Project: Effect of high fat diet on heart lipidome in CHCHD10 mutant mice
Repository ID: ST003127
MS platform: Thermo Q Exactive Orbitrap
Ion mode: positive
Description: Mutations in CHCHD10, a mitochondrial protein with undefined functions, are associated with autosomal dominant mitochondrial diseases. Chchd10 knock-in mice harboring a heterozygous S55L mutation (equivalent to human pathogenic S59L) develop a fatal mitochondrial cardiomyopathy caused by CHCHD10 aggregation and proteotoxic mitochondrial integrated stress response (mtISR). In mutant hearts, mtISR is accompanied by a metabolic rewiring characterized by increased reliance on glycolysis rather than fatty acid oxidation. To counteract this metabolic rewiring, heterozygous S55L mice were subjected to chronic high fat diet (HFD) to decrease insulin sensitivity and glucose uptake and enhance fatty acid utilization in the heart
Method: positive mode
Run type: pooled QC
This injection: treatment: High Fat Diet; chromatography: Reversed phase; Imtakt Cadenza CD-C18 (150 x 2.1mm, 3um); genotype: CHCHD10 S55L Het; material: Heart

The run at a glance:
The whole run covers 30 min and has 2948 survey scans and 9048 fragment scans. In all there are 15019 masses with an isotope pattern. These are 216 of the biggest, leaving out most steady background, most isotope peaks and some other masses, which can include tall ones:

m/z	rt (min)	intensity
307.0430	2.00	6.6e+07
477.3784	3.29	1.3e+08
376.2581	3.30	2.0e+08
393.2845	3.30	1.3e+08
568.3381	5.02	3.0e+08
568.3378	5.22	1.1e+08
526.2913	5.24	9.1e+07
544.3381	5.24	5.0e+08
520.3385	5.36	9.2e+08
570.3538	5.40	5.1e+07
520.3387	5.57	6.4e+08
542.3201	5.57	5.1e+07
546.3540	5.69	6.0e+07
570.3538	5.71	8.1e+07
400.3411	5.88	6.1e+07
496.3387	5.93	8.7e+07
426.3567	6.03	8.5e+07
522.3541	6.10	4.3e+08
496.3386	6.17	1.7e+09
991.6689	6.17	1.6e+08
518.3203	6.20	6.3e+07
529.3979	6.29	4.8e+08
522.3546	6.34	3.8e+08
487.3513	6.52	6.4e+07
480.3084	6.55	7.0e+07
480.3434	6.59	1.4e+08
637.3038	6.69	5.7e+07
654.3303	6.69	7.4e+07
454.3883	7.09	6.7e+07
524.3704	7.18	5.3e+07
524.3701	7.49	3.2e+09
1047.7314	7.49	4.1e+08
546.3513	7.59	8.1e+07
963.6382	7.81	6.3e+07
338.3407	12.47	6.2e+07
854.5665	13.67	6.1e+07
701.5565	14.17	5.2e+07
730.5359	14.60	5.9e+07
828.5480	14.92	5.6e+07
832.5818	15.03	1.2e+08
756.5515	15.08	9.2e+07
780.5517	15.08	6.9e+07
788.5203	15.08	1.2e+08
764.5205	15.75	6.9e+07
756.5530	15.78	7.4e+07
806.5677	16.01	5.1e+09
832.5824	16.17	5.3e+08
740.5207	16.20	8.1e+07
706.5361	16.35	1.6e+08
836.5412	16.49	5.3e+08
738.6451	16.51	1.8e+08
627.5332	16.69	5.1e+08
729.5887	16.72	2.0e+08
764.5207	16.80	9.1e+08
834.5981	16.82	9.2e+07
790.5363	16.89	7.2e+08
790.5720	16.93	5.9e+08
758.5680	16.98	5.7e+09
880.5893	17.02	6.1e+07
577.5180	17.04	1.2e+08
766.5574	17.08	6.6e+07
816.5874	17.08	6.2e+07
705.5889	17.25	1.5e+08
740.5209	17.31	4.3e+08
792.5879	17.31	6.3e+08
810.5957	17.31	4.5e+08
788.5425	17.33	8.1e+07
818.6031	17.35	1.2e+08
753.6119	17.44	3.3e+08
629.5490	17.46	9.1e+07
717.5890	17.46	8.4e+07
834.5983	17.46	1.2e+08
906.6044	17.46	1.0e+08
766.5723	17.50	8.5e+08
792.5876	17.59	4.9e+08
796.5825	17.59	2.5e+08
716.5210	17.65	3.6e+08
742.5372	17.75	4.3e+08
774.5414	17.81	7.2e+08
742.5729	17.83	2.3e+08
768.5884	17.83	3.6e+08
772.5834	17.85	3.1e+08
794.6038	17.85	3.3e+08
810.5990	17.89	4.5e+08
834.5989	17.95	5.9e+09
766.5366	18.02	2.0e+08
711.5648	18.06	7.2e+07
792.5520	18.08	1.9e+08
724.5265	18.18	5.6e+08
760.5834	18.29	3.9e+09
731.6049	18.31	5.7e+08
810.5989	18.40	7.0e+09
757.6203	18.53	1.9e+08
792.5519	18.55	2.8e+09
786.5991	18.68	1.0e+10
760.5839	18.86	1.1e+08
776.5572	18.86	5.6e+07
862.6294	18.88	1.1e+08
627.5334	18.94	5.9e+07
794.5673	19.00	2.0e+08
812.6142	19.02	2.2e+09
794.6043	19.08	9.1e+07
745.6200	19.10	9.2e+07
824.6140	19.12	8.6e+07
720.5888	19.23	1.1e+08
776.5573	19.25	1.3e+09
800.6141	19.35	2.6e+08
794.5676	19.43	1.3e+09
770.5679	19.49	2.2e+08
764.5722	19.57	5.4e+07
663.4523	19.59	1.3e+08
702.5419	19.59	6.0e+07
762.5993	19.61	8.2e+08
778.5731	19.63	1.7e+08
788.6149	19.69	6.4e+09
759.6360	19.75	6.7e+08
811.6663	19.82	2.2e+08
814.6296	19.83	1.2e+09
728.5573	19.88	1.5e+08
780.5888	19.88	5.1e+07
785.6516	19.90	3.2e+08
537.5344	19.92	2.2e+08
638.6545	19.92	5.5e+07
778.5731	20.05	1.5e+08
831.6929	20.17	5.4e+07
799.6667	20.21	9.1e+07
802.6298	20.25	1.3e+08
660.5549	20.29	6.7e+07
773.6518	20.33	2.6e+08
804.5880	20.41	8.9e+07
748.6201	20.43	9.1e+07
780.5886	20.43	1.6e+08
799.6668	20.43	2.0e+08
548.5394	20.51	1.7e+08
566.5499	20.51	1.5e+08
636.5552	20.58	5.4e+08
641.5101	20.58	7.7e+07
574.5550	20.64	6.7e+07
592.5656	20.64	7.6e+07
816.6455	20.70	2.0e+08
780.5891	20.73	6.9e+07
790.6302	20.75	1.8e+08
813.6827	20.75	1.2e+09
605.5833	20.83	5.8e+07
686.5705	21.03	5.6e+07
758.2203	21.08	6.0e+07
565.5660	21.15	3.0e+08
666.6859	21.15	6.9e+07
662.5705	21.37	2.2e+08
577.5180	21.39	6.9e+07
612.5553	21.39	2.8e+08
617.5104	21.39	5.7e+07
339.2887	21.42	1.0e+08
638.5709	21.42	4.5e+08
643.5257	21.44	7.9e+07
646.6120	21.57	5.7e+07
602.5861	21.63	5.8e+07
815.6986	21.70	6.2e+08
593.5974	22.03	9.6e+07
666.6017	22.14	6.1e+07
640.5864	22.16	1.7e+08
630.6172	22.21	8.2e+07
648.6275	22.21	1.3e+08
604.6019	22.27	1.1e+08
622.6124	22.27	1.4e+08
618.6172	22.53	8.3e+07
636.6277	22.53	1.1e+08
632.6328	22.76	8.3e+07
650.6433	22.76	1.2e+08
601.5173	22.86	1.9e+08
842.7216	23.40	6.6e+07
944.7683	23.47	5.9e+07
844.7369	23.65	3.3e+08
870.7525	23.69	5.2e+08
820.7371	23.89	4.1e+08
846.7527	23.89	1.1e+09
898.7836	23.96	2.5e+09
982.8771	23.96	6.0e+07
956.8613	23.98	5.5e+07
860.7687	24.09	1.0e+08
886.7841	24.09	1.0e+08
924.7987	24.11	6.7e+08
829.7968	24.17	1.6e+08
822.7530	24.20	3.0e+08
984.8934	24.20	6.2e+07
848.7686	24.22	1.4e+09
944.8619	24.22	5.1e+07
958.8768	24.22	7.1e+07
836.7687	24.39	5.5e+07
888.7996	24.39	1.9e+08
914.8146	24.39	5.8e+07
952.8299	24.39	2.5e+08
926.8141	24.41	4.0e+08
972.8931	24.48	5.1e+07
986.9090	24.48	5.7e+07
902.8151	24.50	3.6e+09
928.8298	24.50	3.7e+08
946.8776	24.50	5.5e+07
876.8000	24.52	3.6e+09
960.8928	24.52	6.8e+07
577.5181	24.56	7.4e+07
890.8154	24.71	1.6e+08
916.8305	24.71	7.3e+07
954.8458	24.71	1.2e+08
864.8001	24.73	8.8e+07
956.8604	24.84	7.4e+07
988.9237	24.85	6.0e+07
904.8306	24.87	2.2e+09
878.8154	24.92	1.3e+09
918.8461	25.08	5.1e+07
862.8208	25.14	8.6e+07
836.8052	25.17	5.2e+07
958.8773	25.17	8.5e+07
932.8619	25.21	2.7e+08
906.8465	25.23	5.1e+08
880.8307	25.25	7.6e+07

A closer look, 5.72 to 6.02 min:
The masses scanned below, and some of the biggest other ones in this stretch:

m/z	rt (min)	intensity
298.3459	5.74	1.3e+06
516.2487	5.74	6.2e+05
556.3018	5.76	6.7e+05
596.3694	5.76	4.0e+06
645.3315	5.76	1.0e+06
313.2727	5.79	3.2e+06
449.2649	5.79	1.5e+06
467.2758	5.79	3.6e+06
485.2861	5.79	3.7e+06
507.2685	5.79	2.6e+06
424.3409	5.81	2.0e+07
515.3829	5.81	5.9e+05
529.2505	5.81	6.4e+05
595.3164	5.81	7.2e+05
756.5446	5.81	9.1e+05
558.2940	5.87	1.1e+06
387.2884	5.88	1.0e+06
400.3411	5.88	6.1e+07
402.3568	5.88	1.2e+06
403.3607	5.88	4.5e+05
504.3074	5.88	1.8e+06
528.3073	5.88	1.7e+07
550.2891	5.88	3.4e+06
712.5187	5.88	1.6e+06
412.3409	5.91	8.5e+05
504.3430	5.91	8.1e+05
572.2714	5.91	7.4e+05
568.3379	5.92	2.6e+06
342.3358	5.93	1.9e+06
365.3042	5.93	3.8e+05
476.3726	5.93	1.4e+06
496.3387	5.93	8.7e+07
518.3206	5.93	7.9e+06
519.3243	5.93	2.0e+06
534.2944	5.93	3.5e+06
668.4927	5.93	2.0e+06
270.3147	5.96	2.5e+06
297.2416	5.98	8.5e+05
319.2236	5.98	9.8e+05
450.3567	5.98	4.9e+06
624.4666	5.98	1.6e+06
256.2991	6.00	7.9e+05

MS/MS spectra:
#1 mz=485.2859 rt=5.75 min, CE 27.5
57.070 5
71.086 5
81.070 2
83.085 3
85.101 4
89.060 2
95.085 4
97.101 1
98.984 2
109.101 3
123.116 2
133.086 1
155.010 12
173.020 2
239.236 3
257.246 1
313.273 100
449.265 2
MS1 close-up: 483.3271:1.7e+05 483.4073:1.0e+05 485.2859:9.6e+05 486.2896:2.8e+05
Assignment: [M+H]+ of C22H45O9P. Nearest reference: LPG 16:0; the fit is partial. (lysophosphatidylglycerol).
Peak formulas, by exact mass: 109.101 C8H13+; 155.010 C3H8O5P+; 173.020 C3H10O6P+; 239.236 C16H31O+; 313.273 C19H37O3+; 449.265 C22H42O7P+ (loss of 2 H2O)

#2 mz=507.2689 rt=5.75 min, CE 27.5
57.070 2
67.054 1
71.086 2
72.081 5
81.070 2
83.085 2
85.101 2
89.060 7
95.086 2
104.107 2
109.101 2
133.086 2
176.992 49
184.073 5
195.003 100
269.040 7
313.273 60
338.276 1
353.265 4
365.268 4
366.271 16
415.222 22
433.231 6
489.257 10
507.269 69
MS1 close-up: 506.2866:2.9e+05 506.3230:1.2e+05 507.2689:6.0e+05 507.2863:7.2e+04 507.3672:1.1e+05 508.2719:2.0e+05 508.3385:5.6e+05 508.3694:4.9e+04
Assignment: Appears at about the same time as scan 1, and together they fit one molecule, C22H45O9P, as [M+H]+ there and [M+Na]+ here. [M+Na]+ of LPG 16:0, C22H45O9P. (p = 0.92).
Peak formulas, by exact mass: 89.060 C4H9O2+; 176.992 C3H7NaO5P+; 195.003 C3H9NaO6P+; 269.040 C6H15NaO8P+; 313.273 C19H37O3+; 353.265 C19H38NaO4+; 415.222 C19H37NaO6P+ (loss of C3H8O3); 433.231 C19H39NaO7P+ (loss of C3H6O2); 489.257 C22H43NaO8P+ (loss of H2O); 507.269 C22H45NaO9P+ precursor

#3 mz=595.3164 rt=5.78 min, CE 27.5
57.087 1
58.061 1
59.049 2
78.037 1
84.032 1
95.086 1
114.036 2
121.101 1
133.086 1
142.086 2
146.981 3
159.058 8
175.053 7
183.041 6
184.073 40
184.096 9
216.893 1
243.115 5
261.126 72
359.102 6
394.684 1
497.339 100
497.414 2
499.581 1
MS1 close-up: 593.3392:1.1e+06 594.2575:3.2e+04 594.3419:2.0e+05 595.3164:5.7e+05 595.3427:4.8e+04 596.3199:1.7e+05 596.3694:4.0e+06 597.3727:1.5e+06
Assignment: Likely formula C27H51N2O8PS ([M+H]+, ion C27H52N2O8PS+). (p = 0.93). Likely class: Carboxylic acids and derivatives.
Candidates for C27H51N2O8PS [M+H]+, with the chance of each: CCCCCCC=CCCCCCCCC(=O)SCCNC(=O)CCNC(=O)C(O)C(C)(C)COP(=O)(O)O: 33%; none of these: 67%
Peak formulas, by exact mass: 159.058 C6H11N2OS+; 175.053 C6H11N2O2S+; 183.041 C5H12O5P+; 184.096 C9H14NO3+; 243.115 C12H20O3P+; 359.102 C11H24N2O7PS+; 497.339 C27H49N2O4S+ (loss of H3PO4)

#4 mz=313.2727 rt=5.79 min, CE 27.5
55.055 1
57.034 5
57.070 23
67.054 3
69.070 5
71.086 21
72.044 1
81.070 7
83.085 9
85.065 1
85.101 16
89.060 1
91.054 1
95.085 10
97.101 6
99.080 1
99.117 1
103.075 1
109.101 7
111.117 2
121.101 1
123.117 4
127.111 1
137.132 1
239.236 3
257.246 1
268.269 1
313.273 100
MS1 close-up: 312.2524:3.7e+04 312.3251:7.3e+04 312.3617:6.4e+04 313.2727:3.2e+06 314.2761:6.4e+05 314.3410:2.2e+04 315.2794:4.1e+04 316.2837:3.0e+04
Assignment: Ion formula C19H37O3+; adduct and structure open. (p = 1.00). Likely class: Glycerolipids.
Peak formulas, by exact mass: 55.055 C4H7+; 57.034 C3H5O+; 57.070 C4H9+; 67.054 C5H7+; 69.070 C5H9+; 71.086 C5H11+; 81.070 C6H9+; 83.085 C6H11+; 85.101 C6H13+; 91.054 C7H7+; 95.085 C7H11+; 97.101 C7H13+; 99.117 C7H15+; 109.101 C8H13+; 111.117 C8H15+; 123.117 C9H15+; 137.132 C10H17+; 239.236 C16H31O+ (loss of C3H6O2); 313.273 C19H37O3+ precursor

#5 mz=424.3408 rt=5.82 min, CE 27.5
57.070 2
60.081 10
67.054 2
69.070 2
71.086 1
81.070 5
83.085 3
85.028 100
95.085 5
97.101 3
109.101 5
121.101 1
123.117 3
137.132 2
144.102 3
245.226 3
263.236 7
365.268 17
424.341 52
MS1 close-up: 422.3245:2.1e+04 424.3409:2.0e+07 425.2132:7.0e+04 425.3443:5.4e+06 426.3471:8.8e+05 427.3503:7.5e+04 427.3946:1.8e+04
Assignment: Ion formula C25H46NO4+; adduct and structure open. (p = 1.00). Likely class: Fatty Acyls.
Peak formulas, by exact mass: 60.081 C3H10N+; 81.070 C6H9+; 85.028 C4H5O2+; 95.085 C7H11+; 109.101 C8H13+; 263.236 C18H31O+; 365.268 C22H37O4+ (loss of C3H9N); 424.341 C25H46NO4+ precursor

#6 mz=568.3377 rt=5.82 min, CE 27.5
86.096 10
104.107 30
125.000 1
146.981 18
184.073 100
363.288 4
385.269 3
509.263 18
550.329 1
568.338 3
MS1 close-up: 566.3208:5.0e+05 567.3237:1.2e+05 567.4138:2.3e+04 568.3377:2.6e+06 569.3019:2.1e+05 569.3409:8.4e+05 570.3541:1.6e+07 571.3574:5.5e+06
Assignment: Probably LPC 22:6, C30H50NO7P, as [M+H]+. (p = 0.82).
Peak formulas, by exact mass: 86.096 C5H12N+; 104.107 C5H14NO+; 363.288 C23H39O3+; 568.338 C30H51NO7P+ precursor

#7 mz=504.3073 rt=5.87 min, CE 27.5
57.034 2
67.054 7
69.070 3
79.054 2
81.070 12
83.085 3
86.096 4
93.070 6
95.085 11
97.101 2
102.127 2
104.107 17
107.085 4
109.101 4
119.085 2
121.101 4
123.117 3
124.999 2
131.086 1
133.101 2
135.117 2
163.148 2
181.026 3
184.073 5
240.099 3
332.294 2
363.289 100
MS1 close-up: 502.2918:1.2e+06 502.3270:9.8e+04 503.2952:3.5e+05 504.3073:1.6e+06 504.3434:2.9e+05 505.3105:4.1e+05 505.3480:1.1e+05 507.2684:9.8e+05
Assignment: Lipid: LPE 20:3 (C25H46NO7P, [M+H]+).
Peak formulas, by exact mass: 67.054 C5H7+; 81.070 C6H9+; 93.070 C7H9+; 95.085 C7H11+; 109.101 C8H13+; 363.289 C23H39O3+

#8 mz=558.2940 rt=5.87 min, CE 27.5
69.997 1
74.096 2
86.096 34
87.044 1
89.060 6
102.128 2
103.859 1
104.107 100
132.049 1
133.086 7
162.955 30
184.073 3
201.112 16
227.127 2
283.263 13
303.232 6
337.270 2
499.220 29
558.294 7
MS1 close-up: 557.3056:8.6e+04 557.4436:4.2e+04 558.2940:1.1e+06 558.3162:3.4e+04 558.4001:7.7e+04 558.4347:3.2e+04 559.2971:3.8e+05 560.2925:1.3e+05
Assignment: Probably LPC 18:2, C26H50NO7P, as [M+K]+. (p = 0.78).
Peak formulas, by exact mass: 86.096 C5H12N+; 104.107 C5H14NO+; 162.955 C2H5KO4P+; 201.112 C10H17O4+; 283.263 C18H35O2+; 303.232 C20H31O2+; 499.220 C23H41KO7P+ (loss of C3H9N); 558.294 C26H50KNO7P+ precursor

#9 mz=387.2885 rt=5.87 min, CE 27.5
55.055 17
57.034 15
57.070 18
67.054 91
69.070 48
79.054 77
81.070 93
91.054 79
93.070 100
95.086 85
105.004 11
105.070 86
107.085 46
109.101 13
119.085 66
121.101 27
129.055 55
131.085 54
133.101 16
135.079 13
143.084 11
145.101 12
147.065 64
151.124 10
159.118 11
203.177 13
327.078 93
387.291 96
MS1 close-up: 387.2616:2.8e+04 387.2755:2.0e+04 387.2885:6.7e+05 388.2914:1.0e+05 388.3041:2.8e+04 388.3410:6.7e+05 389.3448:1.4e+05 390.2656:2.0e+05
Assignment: Small ions: 147.065 C6H11O4+, 145.101 C11H13+, 133.101 C10H13+, 131.085 C10H11+, 129.055 C6H9O3+, 121.101 C9H13+, 119.085 C9H11+, 109.101 C8H13+, 107.085 C8H11+, 105.070 C8H9+, 95.086 C7H11+, 93.070 C7H9+, 91.054 C7H7+, 81.070 C6H9+, 79.054 C6H7+, 69.070 C5H9+, 67.054 C5H7+, 57.070 C4H9+, 57.034 C3H5O+, 55.055 C4H7+. Commonly read as 91.054 (benzyl or tropylium), though other structures fit. No confident formula. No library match.

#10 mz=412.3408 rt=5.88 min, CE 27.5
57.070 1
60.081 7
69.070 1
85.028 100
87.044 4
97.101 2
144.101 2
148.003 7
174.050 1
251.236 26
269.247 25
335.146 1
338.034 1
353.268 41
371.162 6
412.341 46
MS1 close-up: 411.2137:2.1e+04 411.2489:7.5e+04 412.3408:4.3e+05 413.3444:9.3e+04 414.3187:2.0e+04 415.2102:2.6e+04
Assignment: [M+H]+ of CAR 17:1, C24H45NO4 (rule-based lipid annotation). The chain is known only by its carbons and double bonds.
Peak formulas, by exact mass: 60.081 C3H10N+; 85.028 C4H5O2+; 87.044 C4H7O2+; 251.236 C17H31O+; 269.247 C17H33O2+; 353.268 C21H37O4+ (loss of C3H9N); 412.341 C24H46NO4+ precursor

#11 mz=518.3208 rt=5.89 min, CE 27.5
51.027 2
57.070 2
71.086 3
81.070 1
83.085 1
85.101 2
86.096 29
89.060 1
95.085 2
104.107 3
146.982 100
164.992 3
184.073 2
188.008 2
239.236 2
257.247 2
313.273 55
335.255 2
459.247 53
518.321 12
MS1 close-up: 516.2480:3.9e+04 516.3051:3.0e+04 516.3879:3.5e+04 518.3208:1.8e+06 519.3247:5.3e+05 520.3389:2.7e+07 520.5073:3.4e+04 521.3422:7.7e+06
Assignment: Probably LPC 16:0, C24H50NO7P, as [M+Na]+. (p = 0.71).
Peak formulas, by exact mass: 86.096 C5H12N+; 146.982 C2H5NaO4P+; 313.273 C19H37O3+; 459.247 C21H41NaO7P+ (loss of C3H9N); 518.321 C24H50NNaO7P+ precursor

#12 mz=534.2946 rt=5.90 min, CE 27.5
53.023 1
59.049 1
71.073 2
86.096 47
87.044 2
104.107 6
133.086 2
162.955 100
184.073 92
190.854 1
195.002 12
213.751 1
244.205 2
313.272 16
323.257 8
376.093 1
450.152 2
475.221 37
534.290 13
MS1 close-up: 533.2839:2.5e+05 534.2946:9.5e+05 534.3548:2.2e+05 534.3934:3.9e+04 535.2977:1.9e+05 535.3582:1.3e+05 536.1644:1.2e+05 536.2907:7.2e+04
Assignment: Elutes with scan 11, and the two masses fit one molecule, C24H50NO7P, as [M+Na]+ there and [M+K]+ here. A weak lead: LPC 16:0, C24H50NO7P, [M+K]+. (p = 0.62).
Peak formulas, by exact mass: 86.096 C5H12N+; 104.107 C5H14NO+; 162.955 C2H5KO4P+; 313.272 C19H37O3+; 323.257 C20H35O3+; 475.221 C21H41KO7P+ (loss of C3H9N); 534.290 C24H50KNO7P+ precursor

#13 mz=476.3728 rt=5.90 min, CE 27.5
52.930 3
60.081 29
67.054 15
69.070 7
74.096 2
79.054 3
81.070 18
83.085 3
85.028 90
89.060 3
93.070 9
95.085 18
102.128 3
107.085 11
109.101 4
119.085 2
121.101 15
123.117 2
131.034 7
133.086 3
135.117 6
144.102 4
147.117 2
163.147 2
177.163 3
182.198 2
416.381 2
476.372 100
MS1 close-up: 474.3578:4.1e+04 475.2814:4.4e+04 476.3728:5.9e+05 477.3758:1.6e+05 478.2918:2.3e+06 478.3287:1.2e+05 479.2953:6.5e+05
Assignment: Ion formula C29H50NO4+; adduct and structure open. (p = 1.00). Likely class: Fatty Acyls.
Peak formulas, by exact mass: 60.081 C3H10N+; 67.054 C5H7+; 69.070 C5H9+; 81.070 C6H9+; 85.028 C4H5O2+; 93.070 C7H9+; 95.085 C7H11+; 107.085 C8H11+; 109.101 C8H13+; 121.101 C9H13+; 131.034 C5H7O4+; 135.117 C10H15+; 144.102 C7H14NO2+; 476.372 C29H50NO4+ precursor

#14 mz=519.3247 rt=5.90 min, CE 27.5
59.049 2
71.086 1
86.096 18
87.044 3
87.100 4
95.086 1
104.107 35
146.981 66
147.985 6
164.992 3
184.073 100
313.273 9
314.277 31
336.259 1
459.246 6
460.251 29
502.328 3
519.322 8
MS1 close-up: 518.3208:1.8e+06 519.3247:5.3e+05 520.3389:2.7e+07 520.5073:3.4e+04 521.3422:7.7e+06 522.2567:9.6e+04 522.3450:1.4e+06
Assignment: Ion formula C24H50NNaO7P+; adduct and structure open. (p = 0.98) Likely class: Glycerophospholipids. The selected precursor is its M+1 isotope peak.

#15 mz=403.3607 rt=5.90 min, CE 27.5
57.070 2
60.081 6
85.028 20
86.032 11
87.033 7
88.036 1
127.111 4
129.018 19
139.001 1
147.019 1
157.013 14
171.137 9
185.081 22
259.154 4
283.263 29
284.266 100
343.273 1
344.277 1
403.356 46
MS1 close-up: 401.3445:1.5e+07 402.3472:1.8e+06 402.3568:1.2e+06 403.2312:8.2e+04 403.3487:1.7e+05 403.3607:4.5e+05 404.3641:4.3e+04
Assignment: Small ions: 171.137 C10H19O2+, 157.013 C6H5O5+, 129.018 C5H5O4+, 85.028 C4H5O2+, 60.081 C3H10N+. Commonly read as 85.028 (the acylcarnitine marker), though other structures fit. No confident formula. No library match.

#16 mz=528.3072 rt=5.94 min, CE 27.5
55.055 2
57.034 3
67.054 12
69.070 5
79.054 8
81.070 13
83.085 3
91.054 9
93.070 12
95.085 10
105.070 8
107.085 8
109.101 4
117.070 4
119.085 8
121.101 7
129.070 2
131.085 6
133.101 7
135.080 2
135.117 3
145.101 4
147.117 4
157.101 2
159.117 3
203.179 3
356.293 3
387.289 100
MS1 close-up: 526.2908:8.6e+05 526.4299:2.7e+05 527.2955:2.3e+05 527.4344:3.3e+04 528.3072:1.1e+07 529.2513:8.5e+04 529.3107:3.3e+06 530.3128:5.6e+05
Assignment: LPE 22:5, C27H46NO7P, [M+H]+; lysophosphatidylethanolamine by its class-specific fragments.
Peak formulas, by exact mass: 67.054 C5H7+; 69.070 C5H9+; 79.054 C6H7+; 81.070 C6H9+; 91.054 C7H7+; 93.070 C7H9+; 95.085 C7H11+; 105.070 C8H9+; 107.085 C8H11+; 119.085 C9H11+; 121.101 C9H13+; 131.085 C10H11+; 133.101 C10H13+; 387.289 C25H39O3+

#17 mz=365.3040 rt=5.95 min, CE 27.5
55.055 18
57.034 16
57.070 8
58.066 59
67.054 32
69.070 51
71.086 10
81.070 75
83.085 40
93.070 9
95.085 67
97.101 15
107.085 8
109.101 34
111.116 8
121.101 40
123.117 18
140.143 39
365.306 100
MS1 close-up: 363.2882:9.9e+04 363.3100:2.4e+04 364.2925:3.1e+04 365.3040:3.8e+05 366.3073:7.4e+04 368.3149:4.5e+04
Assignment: Best ion formula, uncertain: C23H41O3+. (p = 0.74).
Peak formulas, by exact mass: 55.055 C4H7+; 57.034 C3H5O+; 57.070 C4H9+; 67.054 C5H7+; 69.070 C5H9+; 71.086 C5H11+; 81.070 C6H9+; 83.085 C6H11+; 93.070 C7H9+; 95.085 C7H11+; 97.101 C7H13+; 107.085 C8H11+; 109.101 C8H13+; 111.116 C8H15+; 121.101 C9H13+; 123.117 C9H15+; 365.306 C23H41O3+ precursor

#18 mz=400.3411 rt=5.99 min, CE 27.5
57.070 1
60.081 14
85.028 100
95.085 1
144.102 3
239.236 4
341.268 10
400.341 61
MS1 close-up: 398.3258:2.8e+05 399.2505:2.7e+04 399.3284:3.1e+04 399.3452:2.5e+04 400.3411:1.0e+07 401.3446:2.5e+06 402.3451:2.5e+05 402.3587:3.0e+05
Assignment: Ion formula C23H46NO4+; adduct and structure open. (p = 1.00). Likely class: Fatty Acyls.
Peak formulas, by exact mass: 60.081 C3H10N+; 85.028 C4H5O2+; 341.268 C20H37O4+ (loss of C3H9N); 400.341 C23H46NO4+ precursor

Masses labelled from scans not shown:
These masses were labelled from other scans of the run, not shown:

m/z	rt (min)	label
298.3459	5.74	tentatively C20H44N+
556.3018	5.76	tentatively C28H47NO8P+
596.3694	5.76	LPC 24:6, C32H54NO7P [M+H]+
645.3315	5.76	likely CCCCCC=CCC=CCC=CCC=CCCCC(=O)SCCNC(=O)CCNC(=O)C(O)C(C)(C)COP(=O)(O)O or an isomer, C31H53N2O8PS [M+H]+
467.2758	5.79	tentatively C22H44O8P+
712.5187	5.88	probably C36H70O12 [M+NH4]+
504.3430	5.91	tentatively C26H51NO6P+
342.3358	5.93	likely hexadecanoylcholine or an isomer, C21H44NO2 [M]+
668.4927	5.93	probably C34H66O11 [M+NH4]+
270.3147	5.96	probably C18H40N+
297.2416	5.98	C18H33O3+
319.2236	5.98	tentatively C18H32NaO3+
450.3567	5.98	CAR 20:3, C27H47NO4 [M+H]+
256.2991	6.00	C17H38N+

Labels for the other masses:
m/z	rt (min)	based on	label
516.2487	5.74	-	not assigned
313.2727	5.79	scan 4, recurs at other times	C19H37O3+ (perhaps background, or a peak's tail)
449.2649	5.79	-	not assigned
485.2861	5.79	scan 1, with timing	probably [M+H]+ of the molecule that gives 507.2685 (LPG 16:0)
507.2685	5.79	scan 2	LPG 16:0, C22H45O9P [M+Na]+
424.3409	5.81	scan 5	C25H46NO4+
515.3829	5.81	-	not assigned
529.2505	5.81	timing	probably [M+2Na-H]+ of the molecule that gives 507.2685 (LPG 16:0)
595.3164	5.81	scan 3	probably C27H51N2O8PS [M+H]+
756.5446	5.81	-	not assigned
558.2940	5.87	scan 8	likely LPC 18:2, C26H50NO7P [M+K]+
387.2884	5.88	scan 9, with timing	probably an in-source fragment of the molecule that gives 528.3073 (LPE 22:5)
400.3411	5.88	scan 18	C23H46NO4+
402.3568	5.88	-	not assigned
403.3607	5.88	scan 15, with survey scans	probably an isotope peak of 402.3568
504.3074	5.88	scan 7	LPE 20:3, C25H46NO7P [M+H]+
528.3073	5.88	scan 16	LPE 22:5, C27H46NO7P [M+H]+
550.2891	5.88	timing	probably [M+Na]+ of the molecule that gives 528.3073 (LPE 22:5)
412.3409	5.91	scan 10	CAR 17:1, C24H45NO4 [M+H]+
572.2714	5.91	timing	probably [M+2Na-H]+ of the molecule that gives 528.3073 (LPE 22:5)
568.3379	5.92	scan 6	likely LPC 22:6, C30H50NO7P [M+H]+
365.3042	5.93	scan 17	tentatively C23H41O3+
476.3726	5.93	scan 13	C29H50NO4+
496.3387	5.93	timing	probably [M+H]+ of the molecule that gives 518.3206 (likely LPC 16:0)
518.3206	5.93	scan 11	likely LPC 16:0, C24H50NO7P [M+Na]+
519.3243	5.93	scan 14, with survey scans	probably an isotope peak of 518.3206
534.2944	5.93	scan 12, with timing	probably [M+K]+ of the molecule that gives 518.3206 (likely LPC 16:0)
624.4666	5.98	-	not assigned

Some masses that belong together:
- At 5.79 min, 3 masses probably come from one molecule, LPG 16:0 (C22H45O9P): 507.2685 [M+Na]+, 485.2861 [M+H]+ and 529.2505 [M+2Na-H]+.
- At 5.88 min, 4 masses probably come from one molecule, LPE 22:5 (C27H46NO7P): 528.3073 [M+H]+, 550.2891 [M+Na]+, 572.2714 [M+2Na-H]+ and 387.2884 fragment.
- At 5.93 min, 3 masses probably come from one molecule, likely LPC 16:0 (C24H50NO7P): 518.3206 [M+Na]+, 496.3387 [M+H]+ and 534.2944 [M+K]+.